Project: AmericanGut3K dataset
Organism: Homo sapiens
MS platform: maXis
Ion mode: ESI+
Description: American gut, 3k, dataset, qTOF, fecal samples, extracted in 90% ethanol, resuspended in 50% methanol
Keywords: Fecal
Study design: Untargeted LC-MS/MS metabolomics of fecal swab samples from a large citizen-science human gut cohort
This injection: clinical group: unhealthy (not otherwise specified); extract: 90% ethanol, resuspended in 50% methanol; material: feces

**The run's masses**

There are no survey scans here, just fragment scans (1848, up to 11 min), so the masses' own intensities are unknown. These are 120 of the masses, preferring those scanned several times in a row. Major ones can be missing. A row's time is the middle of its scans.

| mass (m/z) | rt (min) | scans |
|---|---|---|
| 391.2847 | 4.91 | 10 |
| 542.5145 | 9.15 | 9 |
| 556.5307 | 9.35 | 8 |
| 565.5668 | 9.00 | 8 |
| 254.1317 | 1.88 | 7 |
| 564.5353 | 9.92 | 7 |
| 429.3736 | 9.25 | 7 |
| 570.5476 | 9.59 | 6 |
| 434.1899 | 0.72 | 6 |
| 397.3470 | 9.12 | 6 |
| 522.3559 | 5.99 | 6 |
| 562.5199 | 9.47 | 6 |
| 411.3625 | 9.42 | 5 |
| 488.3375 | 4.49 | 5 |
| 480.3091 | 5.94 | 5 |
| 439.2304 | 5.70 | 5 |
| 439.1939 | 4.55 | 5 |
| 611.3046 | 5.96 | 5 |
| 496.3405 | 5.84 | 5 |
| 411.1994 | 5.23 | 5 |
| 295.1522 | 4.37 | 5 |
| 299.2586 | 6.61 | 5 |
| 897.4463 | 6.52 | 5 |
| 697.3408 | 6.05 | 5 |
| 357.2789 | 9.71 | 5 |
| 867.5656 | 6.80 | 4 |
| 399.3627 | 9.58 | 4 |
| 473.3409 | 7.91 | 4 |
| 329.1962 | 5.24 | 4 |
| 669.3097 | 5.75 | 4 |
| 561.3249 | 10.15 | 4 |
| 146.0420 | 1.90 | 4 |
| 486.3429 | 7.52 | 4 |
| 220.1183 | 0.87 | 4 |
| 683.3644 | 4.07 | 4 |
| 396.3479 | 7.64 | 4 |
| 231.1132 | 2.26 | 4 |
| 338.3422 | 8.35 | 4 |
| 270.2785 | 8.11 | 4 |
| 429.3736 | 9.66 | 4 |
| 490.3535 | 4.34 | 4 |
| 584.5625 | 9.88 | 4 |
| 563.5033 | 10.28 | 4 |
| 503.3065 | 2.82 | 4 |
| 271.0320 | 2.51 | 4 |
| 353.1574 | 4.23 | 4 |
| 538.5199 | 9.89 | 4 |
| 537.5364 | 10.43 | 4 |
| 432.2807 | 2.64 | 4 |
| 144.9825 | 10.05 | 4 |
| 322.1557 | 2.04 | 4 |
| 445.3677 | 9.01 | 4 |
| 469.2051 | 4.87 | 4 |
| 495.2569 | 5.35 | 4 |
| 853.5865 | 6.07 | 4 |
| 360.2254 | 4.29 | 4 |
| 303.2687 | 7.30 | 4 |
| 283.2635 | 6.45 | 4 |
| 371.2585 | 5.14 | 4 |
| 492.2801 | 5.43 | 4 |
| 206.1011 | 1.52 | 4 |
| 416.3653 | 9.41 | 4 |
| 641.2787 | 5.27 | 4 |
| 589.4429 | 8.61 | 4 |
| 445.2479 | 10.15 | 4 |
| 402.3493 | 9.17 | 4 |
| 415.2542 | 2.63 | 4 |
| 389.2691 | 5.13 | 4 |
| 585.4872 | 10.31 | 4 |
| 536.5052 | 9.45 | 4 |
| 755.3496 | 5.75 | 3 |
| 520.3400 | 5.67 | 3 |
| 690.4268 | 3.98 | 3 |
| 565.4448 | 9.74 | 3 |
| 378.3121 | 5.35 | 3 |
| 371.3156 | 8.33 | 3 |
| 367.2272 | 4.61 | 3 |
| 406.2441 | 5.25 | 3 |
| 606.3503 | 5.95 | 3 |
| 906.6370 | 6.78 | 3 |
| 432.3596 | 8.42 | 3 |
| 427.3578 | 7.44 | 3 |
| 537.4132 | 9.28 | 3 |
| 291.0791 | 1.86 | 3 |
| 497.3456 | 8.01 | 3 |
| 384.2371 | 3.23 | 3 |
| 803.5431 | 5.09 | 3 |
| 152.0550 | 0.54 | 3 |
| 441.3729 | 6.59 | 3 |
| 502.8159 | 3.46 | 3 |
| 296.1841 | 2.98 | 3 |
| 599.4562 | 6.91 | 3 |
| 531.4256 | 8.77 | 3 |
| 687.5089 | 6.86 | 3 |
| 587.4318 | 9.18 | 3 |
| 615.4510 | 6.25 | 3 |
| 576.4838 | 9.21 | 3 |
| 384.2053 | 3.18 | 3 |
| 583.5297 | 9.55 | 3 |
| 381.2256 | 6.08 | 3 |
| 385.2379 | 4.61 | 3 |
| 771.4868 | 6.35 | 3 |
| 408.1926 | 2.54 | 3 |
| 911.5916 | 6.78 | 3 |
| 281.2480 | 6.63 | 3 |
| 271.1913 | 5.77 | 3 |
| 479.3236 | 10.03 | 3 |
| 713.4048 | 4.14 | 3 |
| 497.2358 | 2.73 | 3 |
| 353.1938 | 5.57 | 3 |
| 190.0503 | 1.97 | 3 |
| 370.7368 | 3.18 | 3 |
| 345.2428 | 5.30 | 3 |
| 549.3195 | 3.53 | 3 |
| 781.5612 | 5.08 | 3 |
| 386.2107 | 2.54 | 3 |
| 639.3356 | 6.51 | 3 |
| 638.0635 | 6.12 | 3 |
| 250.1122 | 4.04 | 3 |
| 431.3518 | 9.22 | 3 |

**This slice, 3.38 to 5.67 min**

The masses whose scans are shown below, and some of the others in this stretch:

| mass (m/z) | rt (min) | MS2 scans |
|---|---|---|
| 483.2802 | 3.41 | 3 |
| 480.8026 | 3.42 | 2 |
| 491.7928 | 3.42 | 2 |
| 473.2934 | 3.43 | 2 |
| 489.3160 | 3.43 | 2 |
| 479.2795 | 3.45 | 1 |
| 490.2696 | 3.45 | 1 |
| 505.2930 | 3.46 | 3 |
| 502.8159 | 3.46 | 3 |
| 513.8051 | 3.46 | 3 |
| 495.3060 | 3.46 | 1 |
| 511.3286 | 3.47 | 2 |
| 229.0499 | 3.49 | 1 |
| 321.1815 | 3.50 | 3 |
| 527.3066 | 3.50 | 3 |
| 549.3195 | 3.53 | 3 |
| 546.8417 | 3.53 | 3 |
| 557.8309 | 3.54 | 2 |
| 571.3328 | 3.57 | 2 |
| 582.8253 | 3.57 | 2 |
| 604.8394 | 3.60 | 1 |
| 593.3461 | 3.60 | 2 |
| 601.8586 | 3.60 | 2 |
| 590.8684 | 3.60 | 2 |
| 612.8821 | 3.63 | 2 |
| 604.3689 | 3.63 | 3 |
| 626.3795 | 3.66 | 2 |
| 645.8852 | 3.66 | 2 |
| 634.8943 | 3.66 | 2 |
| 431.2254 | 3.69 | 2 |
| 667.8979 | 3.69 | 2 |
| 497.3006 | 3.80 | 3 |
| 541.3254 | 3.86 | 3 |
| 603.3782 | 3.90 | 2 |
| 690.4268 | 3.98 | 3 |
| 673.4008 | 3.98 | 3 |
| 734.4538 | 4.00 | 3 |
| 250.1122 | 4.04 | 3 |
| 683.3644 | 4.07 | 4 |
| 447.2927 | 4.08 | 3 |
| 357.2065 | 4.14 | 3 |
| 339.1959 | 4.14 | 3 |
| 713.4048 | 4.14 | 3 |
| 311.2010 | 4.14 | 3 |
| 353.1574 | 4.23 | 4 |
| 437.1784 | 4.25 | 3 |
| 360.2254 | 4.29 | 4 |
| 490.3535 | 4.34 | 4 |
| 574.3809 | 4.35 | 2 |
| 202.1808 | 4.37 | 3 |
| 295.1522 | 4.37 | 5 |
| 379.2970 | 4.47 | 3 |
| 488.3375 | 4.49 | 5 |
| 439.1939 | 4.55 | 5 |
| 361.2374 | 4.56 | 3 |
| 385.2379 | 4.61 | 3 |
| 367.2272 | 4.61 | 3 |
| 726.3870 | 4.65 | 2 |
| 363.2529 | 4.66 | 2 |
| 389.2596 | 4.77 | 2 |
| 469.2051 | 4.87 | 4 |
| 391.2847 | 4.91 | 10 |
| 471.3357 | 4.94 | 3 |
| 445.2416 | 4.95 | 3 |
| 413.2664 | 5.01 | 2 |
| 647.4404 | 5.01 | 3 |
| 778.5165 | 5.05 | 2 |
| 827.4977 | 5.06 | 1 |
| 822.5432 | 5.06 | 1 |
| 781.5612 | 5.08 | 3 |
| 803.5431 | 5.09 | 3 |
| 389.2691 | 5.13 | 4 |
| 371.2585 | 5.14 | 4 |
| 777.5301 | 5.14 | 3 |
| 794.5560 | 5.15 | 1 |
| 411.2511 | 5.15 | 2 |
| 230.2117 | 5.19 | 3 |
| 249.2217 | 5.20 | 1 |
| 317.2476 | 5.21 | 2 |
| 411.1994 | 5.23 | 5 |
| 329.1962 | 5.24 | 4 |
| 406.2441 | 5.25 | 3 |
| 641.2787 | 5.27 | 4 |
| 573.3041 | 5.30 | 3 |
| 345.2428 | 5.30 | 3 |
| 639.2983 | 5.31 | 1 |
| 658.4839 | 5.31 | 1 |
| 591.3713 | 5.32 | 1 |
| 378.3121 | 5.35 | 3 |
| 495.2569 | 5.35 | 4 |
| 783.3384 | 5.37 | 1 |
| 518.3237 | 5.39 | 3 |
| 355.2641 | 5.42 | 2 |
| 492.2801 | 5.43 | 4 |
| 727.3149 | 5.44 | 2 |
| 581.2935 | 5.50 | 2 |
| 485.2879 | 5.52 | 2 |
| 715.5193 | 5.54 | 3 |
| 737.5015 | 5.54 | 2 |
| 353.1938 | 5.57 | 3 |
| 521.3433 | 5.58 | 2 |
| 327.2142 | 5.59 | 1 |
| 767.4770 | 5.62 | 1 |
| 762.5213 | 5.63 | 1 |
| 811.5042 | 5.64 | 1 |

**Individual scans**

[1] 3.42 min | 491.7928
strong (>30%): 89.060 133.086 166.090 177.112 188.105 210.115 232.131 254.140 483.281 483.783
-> By mass alone: 133.086 C6H13O3+, 89.060 C4H9O2+.

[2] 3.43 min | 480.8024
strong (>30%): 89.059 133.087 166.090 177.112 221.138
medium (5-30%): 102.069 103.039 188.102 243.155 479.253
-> By mass alone: 103.039 C4H7O3+.

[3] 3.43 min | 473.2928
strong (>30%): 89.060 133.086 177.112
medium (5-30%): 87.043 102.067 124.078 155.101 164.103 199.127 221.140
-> By mass alone: 133.086 C6H13O3+, 89.060 C4H9O2+.

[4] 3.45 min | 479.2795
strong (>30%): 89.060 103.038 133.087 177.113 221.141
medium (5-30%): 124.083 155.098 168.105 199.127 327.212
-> By mass alone: 89.060 C4H9O2+.

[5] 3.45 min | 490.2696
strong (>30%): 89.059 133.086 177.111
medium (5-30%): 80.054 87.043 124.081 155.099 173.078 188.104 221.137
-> By mass alone: 133.086 C6H13O3+, 89.059 C4H9O2+.

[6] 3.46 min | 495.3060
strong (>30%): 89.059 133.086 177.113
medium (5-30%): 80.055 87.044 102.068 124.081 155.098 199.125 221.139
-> By mass alone: 133.086 C6H13O3+, 87.044 C4H7O2+.

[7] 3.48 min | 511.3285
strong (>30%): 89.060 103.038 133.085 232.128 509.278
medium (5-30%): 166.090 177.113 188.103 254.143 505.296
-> Ion formula probably C28H47O8+. A better scan would help confirm this.

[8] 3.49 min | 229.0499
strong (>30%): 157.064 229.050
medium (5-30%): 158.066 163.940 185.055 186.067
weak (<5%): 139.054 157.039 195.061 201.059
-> Ion C13H9O4+, likely [M+H]+ of C13H8O4; structure open.

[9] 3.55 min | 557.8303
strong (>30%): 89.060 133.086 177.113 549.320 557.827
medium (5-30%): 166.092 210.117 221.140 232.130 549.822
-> By mass alone: 133.086 C6H13O3+, 89.060 C4H9O2+.

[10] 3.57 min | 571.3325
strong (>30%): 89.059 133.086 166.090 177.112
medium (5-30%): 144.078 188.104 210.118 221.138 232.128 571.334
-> Ion formula probably C26H51O13+. Another ion of the same compound would help confirm this.
Annotated peaks:
  571.334 = C26H51O13+ (precursor)
  221.138 = C10H21O5+
  177.112 = C8H17O4+
  133.086 = C6H13O3+
  89.059 = C4H9O2+

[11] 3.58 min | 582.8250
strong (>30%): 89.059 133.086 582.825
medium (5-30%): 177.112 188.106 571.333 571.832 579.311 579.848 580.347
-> By mass alone: 133.086 C6H13O3+, 89.059 C4H9O2+.

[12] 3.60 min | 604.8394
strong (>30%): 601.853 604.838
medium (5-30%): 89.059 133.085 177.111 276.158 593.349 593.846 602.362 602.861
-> By mass alone: 133.085 C6H13O3+, 89.059 C4H9O2+.

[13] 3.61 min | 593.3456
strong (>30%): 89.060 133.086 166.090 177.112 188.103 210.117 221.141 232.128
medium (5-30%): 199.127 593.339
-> By mass alone: 133.086 C6H13O3+, 89.060 C4H9O2+.

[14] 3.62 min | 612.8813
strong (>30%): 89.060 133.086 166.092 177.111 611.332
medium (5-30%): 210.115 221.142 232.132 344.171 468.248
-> By mass alone: 133.086 C6H13O3+, 89.060 C4H9O2+.

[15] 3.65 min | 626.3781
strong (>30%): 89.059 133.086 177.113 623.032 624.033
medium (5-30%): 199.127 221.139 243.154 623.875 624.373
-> By mass alone: 133.086 C6H13O3+.

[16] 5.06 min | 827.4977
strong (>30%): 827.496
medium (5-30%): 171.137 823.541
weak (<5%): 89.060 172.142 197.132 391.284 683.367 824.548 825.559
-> Ion formula probably C38H76NaO17+. Another ion of the same compound would help confirm this.

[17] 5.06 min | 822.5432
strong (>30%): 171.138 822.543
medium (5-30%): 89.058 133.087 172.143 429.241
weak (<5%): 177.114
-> Likely CCCCCCCC(=O)OCCOCCOCCOCCOCCOCCOCCOCCOCCOCCOCCOCCOCCOCCOCCO (C38H76O17, [M+NH4]+).
Possible structures for C38H76O17 [M+NH4]+ (probability):
  CCCCCCCC(=O)OCCOCCOCCOCCOCCOCCOCCOCCOCCOCCOCCOCCOCCOCCOCCO: 72%
  CCCCC(CC)C(=O)OCCOCCOCCOCCOCCOCCOCCOCCOCCOCCOCCOCCOCCOCCOCCO: 4%
  other: 24%
Annotated peaks:
  822.543 = C38H80NO17+ (precursor)
  429.241 = C29H33O3+
  171.138 = C10H19O2+
  133.087 = C6H13O3+

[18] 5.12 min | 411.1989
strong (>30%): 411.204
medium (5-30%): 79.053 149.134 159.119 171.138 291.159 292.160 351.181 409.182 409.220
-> Ion formula probably C19H32NaO8+.

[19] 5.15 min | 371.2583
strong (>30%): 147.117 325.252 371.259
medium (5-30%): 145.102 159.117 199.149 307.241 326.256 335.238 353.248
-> Composition C24H35O3+; not identified further.
Annotated peaks:
  371.259 = C24H35O3+ (precursor)
  353.248 = C24H33O2+ (loss of H2O)
  335.238 = C24H31O+ (loss of 2 H2O)
  325.252 = C23H33O+ (loss of CH2O2)
  307.241 = C23H31+ (loss of CH2O2 + H2O)
  159.117 = C12H15+
  147.117 = C11H15+
  145.102 = C11H13+

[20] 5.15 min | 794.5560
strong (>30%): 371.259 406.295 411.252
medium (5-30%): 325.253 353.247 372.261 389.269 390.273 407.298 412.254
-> Ion formula probably C48H76NO8+. Another ion of the same compound would help confirm this.
Annotated peaks:
  411.252 = C26H35O4+
  406.295 = C24H40NO4+
  389.269 = C24H37O4+
  371.259 = C24H35O3+
  353.247 = C24H33O2+
  325.253 = C23H33O+

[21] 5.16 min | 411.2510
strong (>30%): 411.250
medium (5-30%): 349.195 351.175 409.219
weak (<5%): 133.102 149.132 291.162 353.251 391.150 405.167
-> Ion formula probably C24H36NaO4+. A better scan would help confirm this.

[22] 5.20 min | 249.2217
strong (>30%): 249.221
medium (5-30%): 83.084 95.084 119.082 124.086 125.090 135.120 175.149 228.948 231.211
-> Ion formula probably C17H29O+.

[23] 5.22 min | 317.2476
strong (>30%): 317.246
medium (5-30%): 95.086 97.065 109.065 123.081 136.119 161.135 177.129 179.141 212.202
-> Composition C21H33O2+; not identified further.

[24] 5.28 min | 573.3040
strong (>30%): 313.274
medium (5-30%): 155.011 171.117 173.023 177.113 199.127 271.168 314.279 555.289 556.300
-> Likely the lipid LPI 16:0 (C25H49O12P, [M+H]+).
Annotated peaks:
  313.274 = C19H37O3+
  271.168 = C18H23O2+
  177.113 = C8H17O4+
  171.117 = C13H15+
  155.011 = C3H8O5P+

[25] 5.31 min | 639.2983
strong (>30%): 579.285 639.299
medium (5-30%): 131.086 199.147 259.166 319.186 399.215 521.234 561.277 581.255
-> Ion formula probably C30H48NaO13+. A better scan would help confirm this.

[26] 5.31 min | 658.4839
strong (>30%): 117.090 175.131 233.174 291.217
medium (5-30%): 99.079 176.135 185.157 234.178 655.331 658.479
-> No confident match or formula.

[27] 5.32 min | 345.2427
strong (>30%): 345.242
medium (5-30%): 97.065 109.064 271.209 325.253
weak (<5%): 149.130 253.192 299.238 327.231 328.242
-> [M+H]+ of C22H32O3; a weak lead is Testosterone propionate, CCC(=O)OC1CCC2C3CCC4=CC(=O)CCC4(C)C3CCC12C or something close to it.

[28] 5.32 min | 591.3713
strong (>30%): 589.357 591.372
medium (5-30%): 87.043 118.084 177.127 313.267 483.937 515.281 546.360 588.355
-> Unknown.

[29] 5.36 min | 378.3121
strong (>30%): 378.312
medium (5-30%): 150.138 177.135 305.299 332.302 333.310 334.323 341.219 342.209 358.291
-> Mass differences fit CO2 to 334.323.

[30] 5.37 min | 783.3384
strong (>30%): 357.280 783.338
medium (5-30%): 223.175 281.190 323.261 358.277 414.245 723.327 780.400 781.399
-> Ion formula probably C36H56NaO17+. A better scan would help confirm this.

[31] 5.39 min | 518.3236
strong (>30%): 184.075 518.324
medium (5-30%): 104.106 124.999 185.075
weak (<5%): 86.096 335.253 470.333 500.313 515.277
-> Tentatively the lipid LPC 18:3 (C26H48NO7P, [M+H]+). A better scan would help confirm this.
Annotated peaks:
  518.324 = C26H49NO7P+ (precursor)
  500.313 = C26H47NO6P+ (loss of H2O)
  184.075 = C12H10NO+
  124.999 = C2H6O4P+
  104.106 = C5H14NO+
  86.096 = C5H12N+

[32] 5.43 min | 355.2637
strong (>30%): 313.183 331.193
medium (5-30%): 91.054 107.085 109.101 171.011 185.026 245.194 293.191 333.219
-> Composition C24H35O2+; not identified further. A better scan would help confirm this. Some main peaks are unassigned, so the spectrum may be mixed.

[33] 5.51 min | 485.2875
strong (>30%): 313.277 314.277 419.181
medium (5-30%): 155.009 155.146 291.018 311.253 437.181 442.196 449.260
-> Composition C22H46O9P+; not identified further.

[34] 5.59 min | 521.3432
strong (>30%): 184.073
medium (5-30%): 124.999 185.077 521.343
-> Likely the lipid LPC 18:2 (C26H50NO7P, [M+H]+). What was isolated is the M+1 isotope of that ion.

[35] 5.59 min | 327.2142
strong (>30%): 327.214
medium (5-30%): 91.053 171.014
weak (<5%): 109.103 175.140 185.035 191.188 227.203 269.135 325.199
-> Composition C16H32NaO5+; not identified further. Another ion of the same compound would help confirm this.

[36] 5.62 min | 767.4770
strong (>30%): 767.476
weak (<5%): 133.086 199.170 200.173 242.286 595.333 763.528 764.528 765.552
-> Ion formula probably C36H72NaO15+. A better scan would help confirm this.

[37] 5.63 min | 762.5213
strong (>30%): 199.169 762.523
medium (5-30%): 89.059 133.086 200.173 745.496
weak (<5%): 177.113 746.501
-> Likely CCCCCCCCCC(=O)OCCOCCOCCOCCOCCOCCOCCOCCOCCOCCOCCOCCOCCO (C36H72O15, [M+NH4]+). Class: Fatty Acyls.
Possible structures for C36H72O15 [M+NH4]+ (probability):
  CCCCCCCCCC(=O)OCCOCCOCCOCCOCCOCCOCCOCCOCCOCCOCCOCCOCCO: 73%
  other: 27%
Annotated peaks:
  762.523 = C36H76NO15+ (precursor)
  745.496 = C36H73O15+ (loss of NH3)
  199.169 = C12H23O2+
  133.086 = C6H13O3+
  89.059 = C4H9O2+

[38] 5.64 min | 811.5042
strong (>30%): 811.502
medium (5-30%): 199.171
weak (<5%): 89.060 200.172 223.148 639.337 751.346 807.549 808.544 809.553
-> Composition C38H76NaO16+; not identified further. Another ion of the same compound would help confirm this.

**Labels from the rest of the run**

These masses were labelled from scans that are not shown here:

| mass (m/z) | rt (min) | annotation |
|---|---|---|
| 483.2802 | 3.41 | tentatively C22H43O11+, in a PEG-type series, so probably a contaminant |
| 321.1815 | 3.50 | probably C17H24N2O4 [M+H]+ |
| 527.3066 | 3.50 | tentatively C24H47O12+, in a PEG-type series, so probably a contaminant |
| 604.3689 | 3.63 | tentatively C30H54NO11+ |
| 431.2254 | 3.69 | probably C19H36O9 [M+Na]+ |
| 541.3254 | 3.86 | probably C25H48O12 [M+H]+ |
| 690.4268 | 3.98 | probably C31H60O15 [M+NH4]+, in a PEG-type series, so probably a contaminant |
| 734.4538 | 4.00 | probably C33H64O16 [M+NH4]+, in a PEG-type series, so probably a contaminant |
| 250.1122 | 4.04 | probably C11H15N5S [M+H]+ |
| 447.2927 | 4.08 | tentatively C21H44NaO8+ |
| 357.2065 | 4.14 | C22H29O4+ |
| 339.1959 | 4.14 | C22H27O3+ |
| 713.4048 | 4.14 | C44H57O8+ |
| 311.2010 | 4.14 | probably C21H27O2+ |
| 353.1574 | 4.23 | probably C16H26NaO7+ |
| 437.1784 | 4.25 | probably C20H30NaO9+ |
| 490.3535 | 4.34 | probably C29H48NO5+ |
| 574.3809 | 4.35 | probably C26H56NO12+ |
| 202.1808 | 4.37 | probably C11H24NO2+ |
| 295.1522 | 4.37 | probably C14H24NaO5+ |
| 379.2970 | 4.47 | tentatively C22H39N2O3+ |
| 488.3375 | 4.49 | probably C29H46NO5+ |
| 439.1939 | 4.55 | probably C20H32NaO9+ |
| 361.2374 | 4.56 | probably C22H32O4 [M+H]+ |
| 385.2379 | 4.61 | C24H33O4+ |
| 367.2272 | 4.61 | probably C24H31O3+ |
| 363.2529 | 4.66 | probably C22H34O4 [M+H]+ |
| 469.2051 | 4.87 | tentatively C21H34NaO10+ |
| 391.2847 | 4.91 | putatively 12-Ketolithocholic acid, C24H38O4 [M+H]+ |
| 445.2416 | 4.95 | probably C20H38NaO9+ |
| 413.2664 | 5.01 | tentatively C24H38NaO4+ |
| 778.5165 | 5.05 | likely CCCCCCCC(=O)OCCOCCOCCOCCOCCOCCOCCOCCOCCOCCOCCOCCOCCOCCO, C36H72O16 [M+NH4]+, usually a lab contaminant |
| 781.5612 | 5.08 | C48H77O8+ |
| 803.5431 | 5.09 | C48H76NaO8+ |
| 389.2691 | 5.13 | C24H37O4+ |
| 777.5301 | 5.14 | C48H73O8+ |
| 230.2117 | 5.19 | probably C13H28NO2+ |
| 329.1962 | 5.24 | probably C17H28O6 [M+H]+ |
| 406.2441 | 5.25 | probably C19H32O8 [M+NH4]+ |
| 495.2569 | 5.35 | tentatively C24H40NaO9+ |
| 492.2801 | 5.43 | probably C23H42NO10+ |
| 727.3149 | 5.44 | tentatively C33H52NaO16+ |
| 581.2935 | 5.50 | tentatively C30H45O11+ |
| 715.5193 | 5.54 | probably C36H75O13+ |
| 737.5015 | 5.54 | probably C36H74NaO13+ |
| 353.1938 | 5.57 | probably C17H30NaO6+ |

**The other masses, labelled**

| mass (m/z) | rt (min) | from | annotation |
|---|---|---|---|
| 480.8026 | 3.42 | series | probably a PEG-type polymer or detergent, in a series 44.026 Da apart in neutral mass |
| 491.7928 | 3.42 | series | probably a PEG-type polymer or detergent, in a series 44.026 Da apart in neutral mass |
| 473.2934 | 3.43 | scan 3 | unlabelled |
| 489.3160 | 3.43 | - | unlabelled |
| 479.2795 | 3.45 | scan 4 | unlabelled |
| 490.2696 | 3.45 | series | probably a PEG-type polymer or detergent, in a series 44.026 Da apart in neutral mass |
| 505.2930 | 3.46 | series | probably a PEG-type polymer or detergent, in a series 44.026 Da apart in neutral mass |
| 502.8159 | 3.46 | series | probably a PEG-type polymer or detergent, in a series 44.026 Da apart in neutral mass |
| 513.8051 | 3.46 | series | probably a PEG-type polymer or detergent, in a series 44.026 Da apart in neutral mass |
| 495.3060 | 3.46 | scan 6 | unlabelled |
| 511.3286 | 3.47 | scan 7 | tentatively C28H47O8+ |
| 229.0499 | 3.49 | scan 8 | probably C13H8O4 [M+H]+ |
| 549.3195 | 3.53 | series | probably a PEG-type polymer or detergent, in a series 44.026 Da apart in neutral mass |
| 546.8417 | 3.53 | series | probably a PEG-type polymer or detergent, in a series 44.026 Da apart in neutral mass |
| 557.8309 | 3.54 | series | probably a PEG-type polymer or detergent, in a series 44.026 Da apart in neutral mass |
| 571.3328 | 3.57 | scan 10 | tentatively C26H51O13+, in a PEG-type series, so probably a contaminant |
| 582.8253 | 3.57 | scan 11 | unlabelled |
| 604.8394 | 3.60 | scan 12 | unlabelled |
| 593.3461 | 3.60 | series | probably a PEG-type polymer or detergent, in a series 44.026 Da apart in neutral mass |
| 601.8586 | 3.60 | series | probably a PEG-type polymer or detergent, in a series 44.026 Da apart in neutral mass |
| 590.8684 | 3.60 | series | probably a PEG-type polymer or detergent, in a series 44.026 Da apart in neutral mass |
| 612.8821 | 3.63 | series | probably a PEG-type polymer or detergent, in a series 44.026 Da apart in neutral mass |
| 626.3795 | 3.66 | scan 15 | unlabelled |
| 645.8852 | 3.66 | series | probably a PEG-type polymer or detergent, in a series 44.026 Da apart in neutral mass |
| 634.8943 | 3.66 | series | probably a PEG-type polymer or detergent, in a series 44.026 Da apart in neutral mass |
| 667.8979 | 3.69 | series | probably a PEG-type polymer or detergent, in a series 44.026 Da apart in neutral mass |
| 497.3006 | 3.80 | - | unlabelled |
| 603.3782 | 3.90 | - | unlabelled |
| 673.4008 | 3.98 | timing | probably [M+H]+ of the molecule that gives 690.4268 (C31H60O15), in a PEG-type series, so probably a contaminant |
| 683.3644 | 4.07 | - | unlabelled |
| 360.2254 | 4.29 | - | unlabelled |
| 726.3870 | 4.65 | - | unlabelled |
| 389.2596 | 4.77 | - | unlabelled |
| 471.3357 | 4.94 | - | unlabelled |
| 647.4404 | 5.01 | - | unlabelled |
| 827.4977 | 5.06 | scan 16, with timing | probably [M+Na]+ of the molecule that gives 822.5432 (C38H76O17), usually a lab contaminant |
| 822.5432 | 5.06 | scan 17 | likely CCCCCCCC(=O)OCCOCCOCCOCCOCCOCCOCCOCCOCCOCCOCCOCCOCCOCCOCCO, C38H76O17 [M+NH4]+, usually a lab contaminant |
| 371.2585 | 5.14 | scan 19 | C24H35O3+ |
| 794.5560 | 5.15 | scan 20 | tentatively C48H76NO8+ |
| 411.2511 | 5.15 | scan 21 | tentatively C24H36NaO4+ |
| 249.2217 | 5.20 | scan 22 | tentatively C17H29O+ |
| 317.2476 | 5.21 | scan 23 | probably C21H33O2+ |
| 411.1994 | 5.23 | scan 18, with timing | probably [M+Na]+ of the molecule that gives 406.2441 (C19H32O8) |
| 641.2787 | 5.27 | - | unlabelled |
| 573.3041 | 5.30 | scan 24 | likely LPI 16:0, C25H49O12P [M+H]+ |
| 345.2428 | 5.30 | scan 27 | tentatively Testosterone propionate or an isomer, C22H32O3 [M+H]+ |
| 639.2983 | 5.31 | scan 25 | tentatively C30H48NaO13+ |
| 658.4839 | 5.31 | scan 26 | unlabelled |
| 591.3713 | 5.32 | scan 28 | unlabelled |
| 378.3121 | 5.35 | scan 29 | unlabelled |
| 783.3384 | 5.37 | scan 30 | tentatively C36H56NaO17+ |
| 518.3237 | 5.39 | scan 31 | tentatively LPC 18:3, C26H48NO7P [M+H]+ |
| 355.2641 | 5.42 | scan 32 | probably C24H35O2+ (the spectrum may be mixed) |
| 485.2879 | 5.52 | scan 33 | probably C22H46O9P+ |
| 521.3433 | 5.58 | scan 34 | perhaps an isotope peak of C26H51NO7P+ |
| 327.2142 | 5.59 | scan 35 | probably C16H32NaO5+ |
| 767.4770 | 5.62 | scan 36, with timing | probably [M+Na]+ of the molecule that gives 762.5213 (C36H72O15), usually a lab contaminant |
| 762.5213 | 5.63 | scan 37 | likely CCCCCCCCCC(=O)OCCOCCOCCOCCOCCOCCOCCOCCOCCOCCOCCOCCOCCO, C36H72O15 [M+NH4]+, usually a lab contaminant |
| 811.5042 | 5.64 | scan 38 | probably C38H76NaO16+ |

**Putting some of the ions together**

- At 3.98 min, 2 masses probably come from one molecule, C31H60O15, in a PEG-type series, so probably a contaminant: 690.4268 [M+NH4]+ and 673.4008 [M+H]+.
- At 5.06 min, 2 masses probably come from one molecule, likely CCCCCCCC(=O)OCCOCCOCCOCCOCCOCCOCCOCCOCCOCCOCCOCCOCCOCCOCCO (C38H76O17), usually a lab contaminant: 822.5432 [M+NH4]+ and 827.4977 [M+Na]+.
- At 5.25 min, 2 masses probably come from one molecule, C19H32O8: 406.2441 [M+NH4]+ and 411.1994 [M+Na]+.
- At 5.63 min, 2 masses probably come from one molecule, likely CCCCCCCCCC(=O)OCCOCCOCCOCCOCCOCCOCCOCCOCCOCCOCCOCCOCCO (C36H72O15), usually a lab contaminant: 762.5213 [M+NH4]+ and 767.4770 [M+Na]+.